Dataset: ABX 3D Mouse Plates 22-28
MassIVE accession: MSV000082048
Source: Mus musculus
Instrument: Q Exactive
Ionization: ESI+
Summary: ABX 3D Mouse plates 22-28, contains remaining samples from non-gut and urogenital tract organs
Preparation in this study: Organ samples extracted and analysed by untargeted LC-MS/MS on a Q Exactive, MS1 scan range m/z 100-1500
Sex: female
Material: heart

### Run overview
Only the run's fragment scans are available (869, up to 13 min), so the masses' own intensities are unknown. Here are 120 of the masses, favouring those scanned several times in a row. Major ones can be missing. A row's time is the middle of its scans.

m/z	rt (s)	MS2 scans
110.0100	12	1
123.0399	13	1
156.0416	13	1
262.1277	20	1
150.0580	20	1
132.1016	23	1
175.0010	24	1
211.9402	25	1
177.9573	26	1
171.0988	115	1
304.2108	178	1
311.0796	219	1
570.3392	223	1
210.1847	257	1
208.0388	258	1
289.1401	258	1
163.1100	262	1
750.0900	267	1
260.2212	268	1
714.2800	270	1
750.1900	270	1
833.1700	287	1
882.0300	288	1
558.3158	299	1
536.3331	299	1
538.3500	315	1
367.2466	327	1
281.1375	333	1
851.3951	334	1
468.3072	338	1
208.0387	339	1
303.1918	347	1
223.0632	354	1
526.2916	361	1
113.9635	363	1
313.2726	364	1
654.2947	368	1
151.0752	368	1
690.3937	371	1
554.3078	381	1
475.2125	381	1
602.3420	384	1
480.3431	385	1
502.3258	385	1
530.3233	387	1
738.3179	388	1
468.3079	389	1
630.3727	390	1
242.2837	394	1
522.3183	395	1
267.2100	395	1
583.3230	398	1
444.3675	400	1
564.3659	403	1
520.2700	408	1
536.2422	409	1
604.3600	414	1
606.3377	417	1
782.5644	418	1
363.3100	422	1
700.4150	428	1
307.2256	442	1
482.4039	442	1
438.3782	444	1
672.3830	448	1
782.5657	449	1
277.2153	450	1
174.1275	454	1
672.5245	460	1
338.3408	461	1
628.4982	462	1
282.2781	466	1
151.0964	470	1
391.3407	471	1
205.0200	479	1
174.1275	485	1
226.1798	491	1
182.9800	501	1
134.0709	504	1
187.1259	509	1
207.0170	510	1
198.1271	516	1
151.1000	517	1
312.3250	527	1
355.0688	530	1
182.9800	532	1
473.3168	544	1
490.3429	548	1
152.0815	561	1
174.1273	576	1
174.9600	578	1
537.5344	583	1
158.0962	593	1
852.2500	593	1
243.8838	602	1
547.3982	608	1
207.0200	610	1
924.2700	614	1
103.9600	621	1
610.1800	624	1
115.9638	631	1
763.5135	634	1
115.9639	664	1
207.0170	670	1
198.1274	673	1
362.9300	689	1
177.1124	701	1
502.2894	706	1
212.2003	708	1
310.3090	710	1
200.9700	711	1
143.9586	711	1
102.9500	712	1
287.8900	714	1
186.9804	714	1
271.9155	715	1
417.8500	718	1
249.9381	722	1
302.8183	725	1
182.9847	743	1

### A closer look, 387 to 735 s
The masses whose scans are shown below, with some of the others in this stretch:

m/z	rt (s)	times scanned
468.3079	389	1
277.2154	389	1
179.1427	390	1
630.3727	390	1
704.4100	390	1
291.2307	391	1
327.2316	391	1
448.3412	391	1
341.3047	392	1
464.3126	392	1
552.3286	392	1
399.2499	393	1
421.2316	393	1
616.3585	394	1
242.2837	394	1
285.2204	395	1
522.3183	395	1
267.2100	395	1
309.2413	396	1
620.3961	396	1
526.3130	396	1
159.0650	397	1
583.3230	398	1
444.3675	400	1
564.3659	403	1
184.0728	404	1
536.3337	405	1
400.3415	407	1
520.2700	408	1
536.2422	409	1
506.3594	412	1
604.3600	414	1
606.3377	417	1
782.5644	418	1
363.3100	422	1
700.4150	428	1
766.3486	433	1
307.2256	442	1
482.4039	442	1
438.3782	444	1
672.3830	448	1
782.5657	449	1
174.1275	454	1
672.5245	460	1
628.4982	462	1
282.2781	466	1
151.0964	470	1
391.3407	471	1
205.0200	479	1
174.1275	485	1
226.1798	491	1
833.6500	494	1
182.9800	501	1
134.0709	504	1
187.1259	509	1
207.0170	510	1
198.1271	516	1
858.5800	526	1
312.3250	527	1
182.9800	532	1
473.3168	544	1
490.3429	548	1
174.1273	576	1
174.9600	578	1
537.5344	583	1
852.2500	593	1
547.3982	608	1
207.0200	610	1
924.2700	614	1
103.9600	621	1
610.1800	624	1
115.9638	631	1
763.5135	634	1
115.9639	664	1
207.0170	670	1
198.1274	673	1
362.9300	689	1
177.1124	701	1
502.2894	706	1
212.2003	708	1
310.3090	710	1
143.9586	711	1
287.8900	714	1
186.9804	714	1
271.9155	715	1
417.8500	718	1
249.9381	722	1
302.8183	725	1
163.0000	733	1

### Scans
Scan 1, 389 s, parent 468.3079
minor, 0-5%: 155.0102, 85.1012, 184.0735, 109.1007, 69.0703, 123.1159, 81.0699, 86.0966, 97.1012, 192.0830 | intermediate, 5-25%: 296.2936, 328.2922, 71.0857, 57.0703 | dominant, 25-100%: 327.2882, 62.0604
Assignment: Fragments are those of a lysophosphatidylethanolamine. Mass fits LPE 17:0, C22H46NO7P, as [M+H]+. The spectrum gives chain length, not branching or attachment site.
Peak formulas, by exact mass: 57.0703 C4H9+; 62.0604 C2H8NO+; 71.0857 C5H11+; 155.0102 C3H8O5P+; 296.2936 C19H38NO+ (loss of C3H9O6P); 327.2882 C20H39O3+ (loss of C2H8NO4P)

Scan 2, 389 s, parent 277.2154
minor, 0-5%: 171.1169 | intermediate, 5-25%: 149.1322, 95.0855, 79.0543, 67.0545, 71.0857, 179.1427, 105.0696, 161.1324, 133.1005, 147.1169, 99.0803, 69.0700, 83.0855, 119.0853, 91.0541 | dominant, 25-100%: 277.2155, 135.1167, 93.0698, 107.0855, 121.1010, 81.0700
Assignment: Composition C18H29O2+; not identified further.
Peak formulas, by exact mass: 67.0545 C5H7+; 69.0700 C5H9+; 71.0857 C5H11+; 79.0543 C6H7+ (loss of C12H22O2); 81.0700 C6H9+ (loss of C12H20O2); 83.0855 C6H11+ (loss of C12H18O2); 91.0541 C7H7+ (loss of C11H22O2); 93.0698 C7H9+ (loss of C11H20O2); 95.0855 C7H11+ (loss of C11H18O2); 99.0803 C6H11O+ (loss of C12H18O); 105.0696 C8H9+ (loss of C10H20O2); 107.0855 C8H11+ (loss of C10H18O2); 119.0853 C9H11+ (loss of C9H18O2); 121.1010 C9H13+ (loss of C9H16O2); 133.1005 C10H13+ (loss of C8H16O2); 135.1167 C10H15+ (loss of C8H14O2); 147.1169 C11H15+ (loss of C7H14O2); 149.1322 C11H17+ (loss of C7H12O2); 161.1324 C12H17+ (loss of C6H12O2); 179.1427 C12H19O+ (loss of C6H10O); 277.2155 precursor

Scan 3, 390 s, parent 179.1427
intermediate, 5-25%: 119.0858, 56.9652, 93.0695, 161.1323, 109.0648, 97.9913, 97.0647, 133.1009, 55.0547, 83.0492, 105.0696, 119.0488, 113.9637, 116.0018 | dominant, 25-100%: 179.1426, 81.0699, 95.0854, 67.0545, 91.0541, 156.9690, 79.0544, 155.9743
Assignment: Composition C12H19O+; not identified further.
Peak formulas, by exact mass: 55.0547 C4H7+ (loss of C8H12O); 67.0545 C5H7+ (loss of C7H12O); 79.0544 C6H7+ (loss of C6H12O); 81.0699 C6H9+ (loss of C6H10O); 83.0492 C5H7O+ (loss of C7H12); 91.0541 C7H7+ (loss of C5H12O); 93.0695 C7H9+ (loss of C5H10O); 95.0854 C7H11+ (loss of C5H8O); 97.0647 C6H9O+ (loss of C6H10); 105.0696 C8H9+ (loss of C4H10O); 109.0648 C7H9O+ (loss of C5H10); 119.0858 C9H11+ (loss of C3H8O); 133.1009 C10H13+ (loss of C2H6O); 161.1323 C12H17+ (loss of H2O); 179.1426 precursor

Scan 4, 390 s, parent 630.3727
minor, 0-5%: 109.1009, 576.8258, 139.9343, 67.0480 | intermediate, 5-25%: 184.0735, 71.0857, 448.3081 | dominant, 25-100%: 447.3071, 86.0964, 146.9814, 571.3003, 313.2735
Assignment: A weak lead: PC 22:1;O, C30H58NO9P, [M+Na]+.
Peak formulas, by exact mass: 71.0857 C5H11+; 86.0964 C5H12N+; 109.1009 C8H13+; 146.9814 C2H5NaO4P+; 313.2735 C19H37O3+; 447.3071 C25H44NaO5+ (loss of C5H14NO4P); 571.3003 C27H49NaO9P+ (loss of C3H9N)

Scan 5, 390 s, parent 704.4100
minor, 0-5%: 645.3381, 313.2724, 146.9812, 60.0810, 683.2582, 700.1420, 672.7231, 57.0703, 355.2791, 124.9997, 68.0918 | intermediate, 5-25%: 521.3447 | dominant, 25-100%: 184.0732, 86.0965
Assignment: Tentative composition C33H64NNaO11P+.
Peak formulas, by exact mass: 86.0965 C5H12N+

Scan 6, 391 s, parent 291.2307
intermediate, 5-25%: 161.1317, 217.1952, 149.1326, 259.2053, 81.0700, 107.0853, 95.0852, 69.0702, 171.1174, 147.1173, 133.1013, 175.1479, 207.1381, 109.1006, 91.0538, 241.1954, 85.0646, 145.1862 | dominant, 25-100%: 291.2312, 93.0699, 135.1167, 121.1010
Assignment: Composition C19H31O2+; not identified further.
Peak formulas, by exact mass: 69.0702 C5H9+; 81.0700 C6H9+; 85.0646 C5H9O+; 91.0538 C7H7+; 93.0699 C7H9+ (loss of C12H22O2); 95.0852 C7H11+ (loss of C12H20O2); 107.0853 C8H11+ (loss of C11H20O2); 109.1006 C8H13+ (loss of C11H18O2); 121.1010 C9H13+ (loss of C10H18O2); 133.1013 C10H13+ (loss of C9H18O2); 135.1167 C10H15+ (loss of C9H16O2); 147.1173 C11H15+ (loss of C8H16O2); 149.1326 C11H17+ (loss of C8H14O2); 161.1317 C12H17+ (loss of C7H14O2); 175.1479 C13H19+ (loss of C6H12O2); 207.1381 C13H19O2+ (loss of C6H12); 217.1952 C16H25+ (loss of C3H6O2); 241.1954 C18H25+; 259.2053 C18H27O+ (loss of CH4O); 291.2312 precursor

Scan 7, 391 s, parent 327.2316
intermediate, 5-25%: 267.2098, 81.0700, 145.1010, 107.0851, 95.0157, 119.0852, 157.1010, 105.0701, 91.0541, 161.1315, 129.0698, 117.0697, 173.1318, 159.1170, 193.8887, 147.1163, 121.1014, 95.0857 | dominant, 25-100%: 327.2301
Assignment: Composition C22H31O2+; not identified further.
Candidates for C22H30O2 [M+H]+, with the chance of each: C#CC1(OC(C)=O)CCC2C3CCC4=CCCCC4C3CCC21C 0.10; CC(=O)OC1CCC2(C)C(=CCC3C2CCC24CC=C2CCC34)C1 0.04; something else 0.86
Peak formulas, by exact mass: 81.0700 C6H9+; 91.0541 C7H7+; 95.0857 C7H11+; 105.0701 C8H9+; 107.0851 C8H11+; 117.0697 C9H9+; 119.0852 C9H11+; 121.1014 C9H13+; 129.0698 C10H9+ (loss of C12H22O2); 145.1010 C11H13+ (loss of C11H18O2); 147.1163 C11H15+ (loss of C11H16O2); 157.1010 C12H13+ (loss of C10H18O2); 159.1170 C12H15+ (loss of C10H16O2); 161.1315 C12H17+ (loss of C10H14O2); 173.1318 C13H17+ (loss of C9H14O2); 267.2098 C20H27+ (loss of C2H4O2); 327.2301 precursor

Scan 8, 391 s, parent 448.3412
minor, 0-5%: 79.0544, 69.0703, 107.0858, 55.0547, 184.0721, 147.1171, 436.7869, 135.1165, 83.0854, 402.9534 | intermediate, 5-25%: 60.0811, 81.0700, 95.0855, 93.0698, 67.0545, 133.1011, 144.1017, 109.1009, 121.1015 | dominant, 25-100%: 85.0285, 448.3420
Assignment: C27H45NO4, seen as [M+H]+: CAR 20:4.
Peak formulas, by exact mass: 55.0547 C4H7+; 60.0811 C3H10N+; 67.0545 C5H7+; 69.0703 C5H9+; 79.0544 C6H7+; 81.0700 C6H9+; 83.0854 C6H11+; 85.0285 C4H5O2+; 93.0698 C7H9+; 95.0855 C7H11+; 107.0858 C8H11+; 109.1009 C8H13+; 121.1015 C9H13+; 133.1011 C10H13+; 135.1165 C10H15+; 144.1017 C7H14NO2+; 147.1171 C11H15+; 448.3420 precursor

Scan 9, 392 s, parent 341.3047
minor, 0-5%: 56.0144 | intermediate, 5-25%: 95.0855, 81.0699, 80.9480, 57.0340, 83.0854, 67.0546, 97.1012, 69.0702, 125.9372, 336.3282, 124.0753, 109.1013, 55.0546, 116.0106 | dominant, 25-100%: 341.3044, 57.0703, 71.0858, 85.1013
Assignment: Composition C21H41O3+; not identified further. Class: Glycerolipids.
Peak formulas, by exact mass: 55.0546 C4H7+; 57.0340 C3H5O+; 57.0703 C4H9+; 67.0546 C5H7+; 69.0702 C5H9+; 71.0858 C5H11+; 81.0699 C6H9+; 83.0854 C6H11+; 85.1013 C6H13+; 95.0855 C7H11+; 97.1012 C7H13+; 109.1013 C8H13+; 341.3044 precursor

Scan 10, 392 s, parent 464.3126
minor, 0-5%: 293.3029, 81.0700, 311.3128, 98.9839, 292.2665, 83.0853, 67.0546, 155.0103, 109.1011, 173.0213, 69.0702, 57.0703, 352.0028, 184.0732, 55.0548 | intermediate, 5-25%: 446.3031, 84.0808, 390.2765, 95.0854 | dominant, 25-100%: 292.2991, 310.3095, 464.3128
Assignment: C23H47NO6P+; most likely C23H46NO6P as [M+H]+. No structure assigned. Class: Glycerophospholipids.
Candidates for C23H46NO6P [M+H]+, with the chance of each: CCCCCC=CCC=CCCCCCCCCNCCOP(=O)(O)OCC(O)CO (in silico) 0.13; something else 0.87
Peak formulas, by exact mass: 81.0700 C6H9+; 84.0808 C5H10N+; 95.0854 C7H11+; 98.9839 H4O4P+; 292.2991 C20H38N+ (loss of C3H9O6P); 310.3095 C20H40NO+ (loss of C3H7O5P); 390.2765 C20H41NO4P+ (loss of C3H6O2); 446.3031 C23H45NO5P+ (loss of H2O); 464.3128 precursor

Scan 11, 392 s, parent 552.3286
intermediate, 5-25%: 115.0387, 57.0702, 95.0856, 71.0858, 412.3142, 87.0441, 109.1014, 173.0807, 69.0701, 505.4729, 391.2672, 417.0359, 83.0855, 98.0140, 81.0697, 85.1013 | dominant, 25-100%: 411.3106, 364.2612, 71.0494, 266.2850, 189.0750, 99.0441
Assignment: A weak lead: PE 21:1;O, C26H50NO9P, [M+H]+.
Peak formulas, by exact mass: 57.0702 C4H9+; 69.0701 C5H9+; 71.0494 C4H7O+; 71.0858 C5H11+; 81.0697 C6H9+; 83.0855 C6H11+; 85.1013 C6H13+; 87.0441 C4H7O2+; 95.0856 C7H11+; 99.0441 C5H7O2+; 109.1014 C8H13+; 115.0387 C5H7O3+; 173.0807 C8H13O4+; 189.0750 C8H13O5+; 364.2612 C18H39NO4P+ (loss of C8H12O5); 411.3106 C24H43O5+ (loss of C2H8NO4P)

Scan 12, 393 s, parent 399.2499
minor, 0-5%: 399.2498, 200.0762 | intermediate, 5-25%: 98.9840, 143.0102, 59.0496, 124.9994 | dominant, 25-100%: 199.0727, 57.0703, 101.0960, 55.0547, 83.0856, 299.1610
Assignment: [M+H]+ of C18H39O7P: Tri(butoxyethyl)phosphate, CCCCOCCOP(=O)(OCCOCCCC)OCCOCCCC. Class: Organic phosphoric acids and derivatives.
Candidates for C18H39O7P [M+H]+, with the chance of each: Tri(butoxyethyl)phosphate, CCCCOCCOP(=O)(OCCOCCCC)OCCOCCCC 0.97; something else 0.03
Peak formulas, by exact mass: 55.0547 C4H7+; 57.0703 C4H9+; 59.0496 C3H7O+; 83.0856 C6H11+; 98.9840 H4O4P+; 101.0960 C6H13O+; 124.9994 C2H6O4P+; 143.0102 C2H8O5P+; 199.0727 C6H16O5P+; 299.1610 C12H28O6P+ (loss of C6H12O); 399.2498 precursor

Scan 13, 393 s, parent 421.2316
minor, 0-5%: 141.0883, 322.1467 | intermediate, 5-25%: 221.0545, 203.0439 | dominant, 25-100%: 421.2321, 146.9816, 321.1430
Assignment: Appears at about the same time as scan 12, and the two masses fit one molecule, C18H39O7P, as [M+H]+ there and [M+Na]+ here. That would make the ion C18H39NaO7P+.
Candidates for C18H39O7P [M+Na]+, with the chance of each: Tri(butoxyethyl)phosphate, CCCCOCCOP(=O)(OCCOCCCC)OCCOCCCC 0.17; something else 0.83
Peak formulas, by exact mass: 141.0883 C6H14NaO2+; 146.9816 C2H5NaO4P+; 203.0439 C6H13NaO4P+; 221.0545 C6H15NaO5P+; 321.1430 C12H27NaO6P+ (loss of C6H12O); 421.2321 precursor

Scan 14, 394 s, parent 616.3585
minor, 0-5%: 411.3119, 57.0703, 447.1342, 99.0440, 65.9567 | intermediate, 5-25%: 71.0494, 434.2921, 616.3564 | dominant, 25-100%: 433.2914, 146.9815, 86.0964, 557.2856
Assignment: A weak lead: PC 21:1;O, C29H56NO9P, [M+Na]+.
Peak formulas, by exact mass: 57.0703 C4H9+; 71.0494 C4H7O+; 86.0964 C5H12N+; 99.0440 C5H7O2+; 146.9815 C2H5NaO4P+; 433.2914 C24H42NaO5+ (loss of C5H14NO4P); 557.2856 C26H47NaO9P+ (loss of C3H9N); 616.3564 precursor

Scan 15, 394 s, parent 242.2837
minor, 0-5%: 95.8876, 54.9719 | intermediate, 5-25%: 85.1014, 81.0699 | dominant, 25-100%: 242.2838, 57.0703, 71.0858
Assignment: Composition C16H36N+; not identified further. Class: Organonitrogen compounds.
Peak formulas, by exact mass: 57.0703 C4H9+ (loss of C12H27N); 71.0858 C5H11+ (loss of C11H25N); 85.1014 C6H13+ (loss of C10H23N); 242.2838 precursor

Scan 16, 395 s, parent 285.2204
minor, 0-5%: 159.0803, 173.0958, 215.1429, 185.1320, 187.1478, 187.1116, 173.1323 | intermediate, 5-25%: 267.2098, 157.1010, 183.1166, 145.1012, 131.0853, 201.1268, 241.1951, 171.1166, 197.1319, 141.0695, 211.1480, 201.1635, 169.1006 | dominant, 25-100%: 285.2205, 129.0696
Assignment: Composition C20H29O+; not identified further.
Peak formulas, by exact mass: 129.0696 C10H9+ (loss of C10H20O); 131.0853 C10H11+ (loss of C10H18O); 141.0695 C11H9+ (loss of C9H20O); 145.1012 C11H13+ (loss of C9H16O); 157.1010 C12H13+ (loss of C8H16O); 159.0803 C11H11O+ (loss of C9H18); 169.1006 C13H13+ (loss of C7H16O); 171.1166 C13H15+ (loss of C7H14O); 173.0958 C12H13O+ (loss of C8H16); 173.1323 C13H17+ (loss of C7H12O); 183.1166 C14H15+ (loss of C6H14O); 185.1320 C14H17+ (loss of C6H12O); 187.1116 C13H15O+ (loss of C7H14); 187.1478 C14H19+ (loss of C6H10O); 197.1319 C15H17+ (loss of C5H12O); 201.1268 C14H17O+ (loss of C6H12); 201.1635 C15H21+ (loss of C5H8O); 211.1480 C16H19+ (loss of C4H10O); 215.1429 C15H19O+ (loss of C5H10); 241.1951 C18H25+ (loss of C2H4O); 267.2098 C20H27+ (loss of H2O); 285.2205 precursor

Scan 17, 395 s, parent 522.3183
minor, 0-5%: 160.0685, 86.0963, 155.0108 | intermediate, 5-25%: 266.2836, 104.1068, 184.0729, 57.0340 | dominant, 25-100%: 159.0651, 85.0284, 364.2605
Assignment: A weak lead: PE O-20:2;O, C25H48NO8P, [M+H]+.
Peak formulas, by exact mass: 57.0340 C3H5O+; 85.0284 C4H5O2+; 86.0963 C5H12N+; 104.1068 C5H14NO+; 159.0651 C7H11O4+; 184.0729 C5H15NO4P+; 266.2836 C18H36N+; 364.2605 C18H39NO4P+ (loss of C7H10O4)

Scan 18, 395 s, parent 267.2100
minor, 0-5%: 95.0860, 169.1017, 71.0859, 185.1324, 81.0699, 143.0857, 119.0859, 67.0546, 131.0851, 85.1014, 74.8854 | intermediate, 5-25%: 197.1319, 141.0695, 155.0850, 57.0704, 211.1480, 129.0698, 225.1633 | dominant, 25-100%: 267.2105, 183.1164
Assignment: Composition C20H27+; not identified further.
Peak formulas, by exact mass: 57.0704 C4H9+; 67.0546 C5H7+; 71.0859 C5H11+ (loss of C15H16); 81.0699 C6H9+ (loss of C14H18); 85.1014 C6H13+ (loss of C14H14); 95.0860 C7H11+ (loss of C13H16); 119.0859 C9H11+ (loss of C11H16); 129.0698 C10H9+ (loss of C10H18); 131.0851 C10H11+ (loss of C10H16); 141.0695 C11H9+ (loss of C9H18); 143.0857 C11H11+ (loss of C9H16); 155.0850 C12H11+ (loss of C8H16); 169.1017 C13H13+ (loss of C7H14); 183.1164 C14H15+ (loss of C6H12); 185.1324 C14H17+ (loss of C6H10); 197.1319 C15H17+ (loss of C5H10); 211.1480 C16H19+ (loss of C4H8); 225.1633 C17H21+ (loss of C3H6); 267.2105 precursor

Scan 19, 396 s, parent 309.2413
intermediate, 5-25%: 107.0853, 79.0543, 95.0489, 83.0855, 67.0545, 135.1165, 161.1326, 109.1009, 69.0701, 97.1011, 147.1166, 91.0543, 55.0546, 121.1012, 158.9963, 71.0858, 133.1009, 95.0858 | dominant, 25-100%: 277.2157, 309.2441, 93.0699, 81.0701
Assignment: Probably FA 18:3;O methyl ester, C19H32O3, as [M+H]+.
Peak formulas, by exact mass: 55.0546 C4H7+; 67.0545 C5H7+; 69.0701 C5H9+; 71.0858 C5H11+; 79.0543 C6H7+; 81.0701 C6H9+; 83.0855 C6H11+; 91.0543 C7H7+; 93.0699 C7H9+; 95.0489 C6H7O+; 95.0858 C7H11+; 97.1011 C7H13+; 107.0853 C8H11+; 109.1009 C8H13+; 121.1012 C9H13+ (loss of C10H20O3); 133.1009 C10H13+ (loss of C9H20O3); 135.1165 C10H15+ (loss of C9H18O3); 147.1166 C11H15+ (loss of C8H18O3); 161.1326 C12H17+ (loss of C7H16O3); 277.2157 C18H29O2+ (loss of CH4O); 309.2441 precursor

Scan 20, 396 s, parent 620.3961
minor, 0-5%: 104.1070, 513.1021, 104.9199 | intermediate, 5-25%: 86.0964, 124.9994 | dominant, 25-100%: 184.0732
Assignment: Fragments with one fitting formula: 86.0964 C5H12N+. Tentative formulas, best first: C29H59NNaO11+, score 0.21. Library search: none.

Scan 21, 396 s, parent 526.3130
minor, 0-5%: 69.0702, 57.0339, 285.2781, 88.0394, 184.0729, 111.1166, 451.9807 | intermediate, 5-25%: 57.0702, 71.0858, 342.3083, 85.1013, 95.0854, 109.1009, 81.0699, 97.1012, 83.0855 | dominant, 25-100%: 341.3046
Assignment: Composition C24H49NO9P+; not identified further. Class: Glycerophospholipids.
Peak formulas, by exact mass: 57.0702 C4H9+; 71.0858 C5H11+; 81.0699 C6H9+; 83.0855 C6H11+; 85.1013 C6H13+; 95.0854 C7H11+; 97.1012 C7H13+; 109.1009 C8H13+; 341.3046 C21H41O3+ (loss of C3H8NO6P)

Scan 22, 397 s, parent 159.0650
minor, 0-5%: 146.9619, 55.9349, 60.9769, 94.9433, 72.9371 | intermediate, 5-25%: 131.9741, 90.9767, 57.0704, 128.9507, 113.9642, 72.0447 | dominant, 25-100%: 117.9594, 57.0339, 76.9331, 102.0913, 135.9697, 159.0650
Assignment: Tentative composition C7H11O4+. This scan alone may not settle the call.

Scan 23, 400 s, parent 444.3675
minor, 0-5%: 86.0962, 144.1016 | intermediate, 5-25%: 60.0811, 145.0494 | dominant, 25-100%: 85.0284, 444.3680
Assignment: CAR 18:0;O, C25H49NO5, [M+H]+; acylcarnitine by its class-specific fragments. The places of the oxygens and of any double bond are not determined.
Peak formulas, by exact mass: 60.0811 C3H10N+; 85.0284 C4H5O2+; 145.0494 C6H9O4+; 444.3680 precursor

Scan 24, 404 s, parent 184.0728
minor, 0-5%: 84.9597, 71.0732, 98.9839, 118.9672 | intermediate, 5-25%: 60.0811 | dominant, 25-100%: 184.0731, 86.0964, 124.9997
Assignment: Composition C5H15NO4P+; not identified further.
Peak formulas, by exact mass: 60.0811 C3H10N+ (loss of C2H5O4P); 86.0964 C5H12N+ (loss of H3PO4); 124.9997 C2H6O4P+ (loss of C3H9N); 184.0731 precursor

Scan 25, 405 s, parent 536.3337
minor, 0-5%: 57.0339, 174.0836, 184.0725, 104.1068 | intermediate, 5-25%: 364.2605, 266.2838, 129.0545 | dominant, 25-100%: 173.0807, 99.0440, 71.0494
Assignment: Composition C26H51NO8P+; not identified further. Class: Glycerophospholipids.
Peak formulas, by exact mass: 71.0494 C4H7O+; 99.0440 C5H7O2+; 129.0545 C6H9O3+; 173.0807 C8H13O4+; 266.2838 C18H36N+; 364.2605 C18H39NO4P+ (loss of C8H12O4)

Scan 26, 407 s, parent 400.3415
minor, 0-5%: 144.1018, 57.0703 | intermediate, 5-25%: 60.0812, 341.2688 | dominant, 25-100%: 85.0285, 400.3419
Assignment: Composition C23H46NO4+; not identified further. Class: Fatty Acyls.
Peak formulas, by exact mass: 60.0812 C3H10N+; 85.0285 C4H5O2+; 341.2688 C20H37O4+ (loss of C3H9N); 400.3419 precursor

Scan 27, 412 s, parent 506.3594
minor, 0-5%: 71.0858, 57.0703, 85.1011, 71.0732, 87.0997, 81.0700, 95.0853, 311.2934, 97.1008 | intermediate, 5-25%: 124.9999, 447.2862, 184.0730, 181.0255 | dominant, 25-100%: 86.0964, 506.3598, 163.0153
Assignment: Composition C26H53NO6P+; not identified further. Class: Glycerophospholipids.
Peak formulas, by exact mass: 71.0858 C5H11+; 86.0964 C5H12N+; 124.9999 C2H6O4P+; 163.0153 C5H8O4P+; 181.0255 C5H10O5P+; 184.0730 C5H15NO4P+; 447.2862 C23H44O6P+ (loss of C3H9N); 506.3598 precursor

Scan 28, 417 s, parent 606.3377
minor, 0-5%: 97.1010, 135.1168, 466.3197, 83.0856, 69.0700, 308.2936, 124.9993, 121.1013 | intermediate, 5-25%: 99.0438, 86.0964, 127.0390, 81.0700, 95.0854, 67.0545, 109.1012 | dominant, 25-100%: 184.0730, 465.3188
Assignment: Losses from the precursor: C2H8NO4P to 465.3188. Fragments with one fitting formula: 127.0390 C6H7O3+, 109.1012 C8H13+, 99.0438 C5H7O2+, 95.0854 C7H11+, 86.0964 C5H12N+, 81.0700 C6H9+, 67.0545 C5H7+. Tentative formulas, best first: C29H53NO10P+, score 0.40. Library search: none.

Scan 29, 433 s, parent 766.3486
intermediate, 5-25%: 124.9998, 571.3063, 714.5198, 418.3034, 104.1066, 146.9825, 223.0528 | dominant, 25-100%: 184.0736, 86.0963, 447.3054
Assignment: Fragments with one fitting formula: 104.1066 C5H14NO+, 86.0963 C5H12N+. Formula: undetermined. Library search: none.

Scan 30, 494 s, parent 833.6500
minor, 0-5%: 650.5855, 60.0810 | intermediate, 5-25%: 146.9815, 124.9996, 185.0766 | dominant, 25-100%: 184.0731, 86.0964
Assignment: Tentative composition C47H91N2NaO6P+.
Peak formulas, by exact mass: 86.0964 C5H12N+; 146.9815 C2H5NaO4P+

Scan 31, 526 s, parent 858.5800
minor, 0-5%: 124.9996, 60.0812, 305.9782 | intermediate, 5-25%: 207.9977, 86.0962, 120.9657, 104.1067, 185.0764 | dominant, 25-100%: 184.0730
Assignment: Fragments with one fitting formula: 104.1067 C5H14NO+, 86.0962 C5H12N+. Formula: undetermined. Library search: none.

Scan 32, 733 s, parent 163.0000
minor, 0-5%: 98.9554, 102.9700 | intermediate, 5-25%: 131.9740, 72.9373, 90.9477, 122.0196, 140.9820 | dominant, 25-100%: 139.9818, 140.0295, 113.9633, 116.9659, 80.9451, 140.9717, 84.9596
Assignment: Likely inorganic or metal-containing ion.

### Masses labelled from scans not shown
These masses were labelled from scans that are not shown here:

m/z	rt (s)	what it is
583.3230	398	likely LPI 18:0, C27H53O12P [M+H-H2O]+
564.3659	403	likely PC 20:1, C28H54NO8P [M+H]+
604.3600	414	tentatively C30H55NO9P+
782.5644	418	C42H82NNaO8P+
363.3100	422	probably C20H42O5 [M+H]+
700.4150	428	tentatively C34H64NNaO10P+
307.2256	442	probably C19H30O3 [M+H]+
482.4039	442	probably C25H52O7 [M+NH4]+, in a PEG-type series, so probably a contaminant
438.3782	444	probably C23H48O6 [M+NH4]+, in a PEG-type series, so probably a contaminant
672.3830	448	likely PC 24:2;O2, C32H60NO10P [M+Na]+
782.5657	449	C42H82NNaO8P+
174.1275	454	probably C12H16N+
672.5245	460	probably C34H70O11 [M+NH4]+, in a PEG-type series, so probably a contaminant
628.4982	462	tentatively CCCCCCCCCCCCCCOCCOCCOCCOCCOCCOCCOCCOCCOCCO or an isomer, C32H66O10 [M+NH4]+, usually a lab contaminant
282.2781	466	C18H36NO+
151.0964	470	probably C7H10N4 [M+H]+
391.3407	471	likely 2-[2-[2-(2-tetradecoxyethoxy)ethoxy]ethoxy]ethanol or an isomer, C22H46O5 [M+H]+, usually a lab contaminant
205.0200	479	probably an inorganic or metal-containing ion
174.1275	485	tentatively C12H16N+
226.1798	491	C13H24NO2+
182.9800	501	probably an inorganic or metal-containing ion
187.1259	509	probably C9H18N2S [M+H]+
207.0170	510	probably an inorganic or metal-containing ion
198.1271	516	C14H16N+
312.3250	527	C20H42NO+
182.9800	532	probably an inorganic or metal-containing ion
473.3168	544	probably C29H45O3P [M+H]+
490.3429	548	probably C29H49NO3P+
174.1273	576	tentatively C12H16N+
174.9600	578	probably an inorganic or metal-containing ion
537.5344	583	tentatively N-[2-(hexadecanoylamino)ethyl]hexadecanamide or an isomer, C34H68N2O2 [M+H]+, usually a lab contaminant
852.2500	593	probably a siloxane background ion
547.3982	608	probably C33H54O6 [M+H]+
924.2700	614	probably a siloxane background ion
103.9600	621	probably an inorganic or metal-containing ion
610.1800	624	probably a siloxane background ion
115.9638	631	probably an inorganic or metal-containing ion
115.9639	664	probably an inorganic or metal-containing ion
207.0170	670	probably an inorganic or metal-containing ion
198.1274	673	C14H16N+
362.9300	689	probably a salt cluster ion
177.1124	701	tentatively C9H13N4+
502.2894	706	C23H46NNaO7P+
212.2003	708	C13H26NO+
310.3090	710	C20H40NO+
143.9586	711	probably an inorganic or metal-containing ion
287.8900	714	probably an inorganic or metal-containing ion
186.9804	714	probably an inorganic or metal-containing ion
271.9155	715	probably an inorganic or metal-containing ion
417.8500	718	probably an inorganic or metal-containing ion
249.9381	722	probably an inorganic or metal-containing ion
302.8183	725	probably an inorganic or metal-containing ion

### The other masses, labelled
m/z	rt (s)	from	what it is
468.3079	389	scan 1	LPE 17:0, C22H46NO7P [M+H]+
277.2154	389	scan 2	C18H29O2+
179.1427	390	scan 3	C12H19O+
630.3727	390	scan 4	tentatively PC 22:1;O, C30H58NO9P [M+Na]+
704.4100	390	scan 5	tentatively C33H64NNaO11P+
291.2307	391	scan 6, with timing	probably [M+H-H2O]+ of the molecule that gives 309.2413 (likely FA 18:3;O methyl ester)
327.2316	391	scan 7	C22H31O2+
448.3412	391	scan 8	putatively CAR 20:4, C27H45NO4 [M+H]+
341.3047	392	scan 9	C21H41O3+
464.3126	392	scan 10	probably C23H46NO6P [M+H]+
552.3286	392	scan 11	tentatively PE 21:1;O, C26H50NO9P [M+H]+
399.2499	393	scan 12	Tri(butoxyethyl)phosphate, C18H39O7P [M+H]+, usually a lab contaminant
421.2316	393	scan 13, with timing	probably [M+Na]+ of the molecule that gives 399.2499 (Tri(butoxyethyl)phosphate), usually a lab contaminant
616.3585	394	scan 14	tentatively PC 21:1;O, C29H56NO9P [M+Na]+
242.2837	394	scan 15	C16H36N+
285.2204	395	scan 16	C20H29O+
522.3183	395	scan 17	tentatively PE O-20:2;O, C25H48NO8P [M+H]+
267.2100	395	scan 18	C20H27+
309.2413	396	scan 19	likely FA 18:3;O methyl ester, C19H32O3 [M+H]+
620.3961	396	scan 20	unknown
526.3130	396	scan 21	C24H49NO9P+
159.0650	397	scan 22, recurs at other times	tentatively C7H11O4+ (perhaps background, or a peak's tail)
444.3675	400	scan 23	CAR 18:0;O, C25H49NO5 [M+H]+
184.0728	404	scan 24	C5H15NO4P+
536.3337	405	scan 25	C26H51NO8P+
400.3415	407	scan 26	C23H46NO4+
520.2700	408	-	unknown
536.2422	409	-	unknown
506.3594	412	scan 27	C26H53NO6P+
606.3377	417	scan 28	unknown
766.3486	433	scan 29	unknown
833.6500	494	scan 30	tentatively C47H91N2NaO6P+
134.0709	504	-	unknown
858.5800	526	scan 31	unknown
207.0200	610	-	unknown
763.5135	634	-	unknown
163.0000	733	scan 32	probably an inorganic or metal-containing ion

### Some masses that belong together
- At 393 s, 2 masses probably come from one molecule, Tri(butoxyethyl)phosphate (C18H39O7P), usually a lab contaminant: 399.2499 [M+H]+ and 421.2316 [M+Na]+.
- At 396 s, 2 masses probably come from one molecule, likely FA 18:3;O methyl ester (C19H32O3): 309.2413 [M+H]+ and 291.2307 [M+H-H2O]+.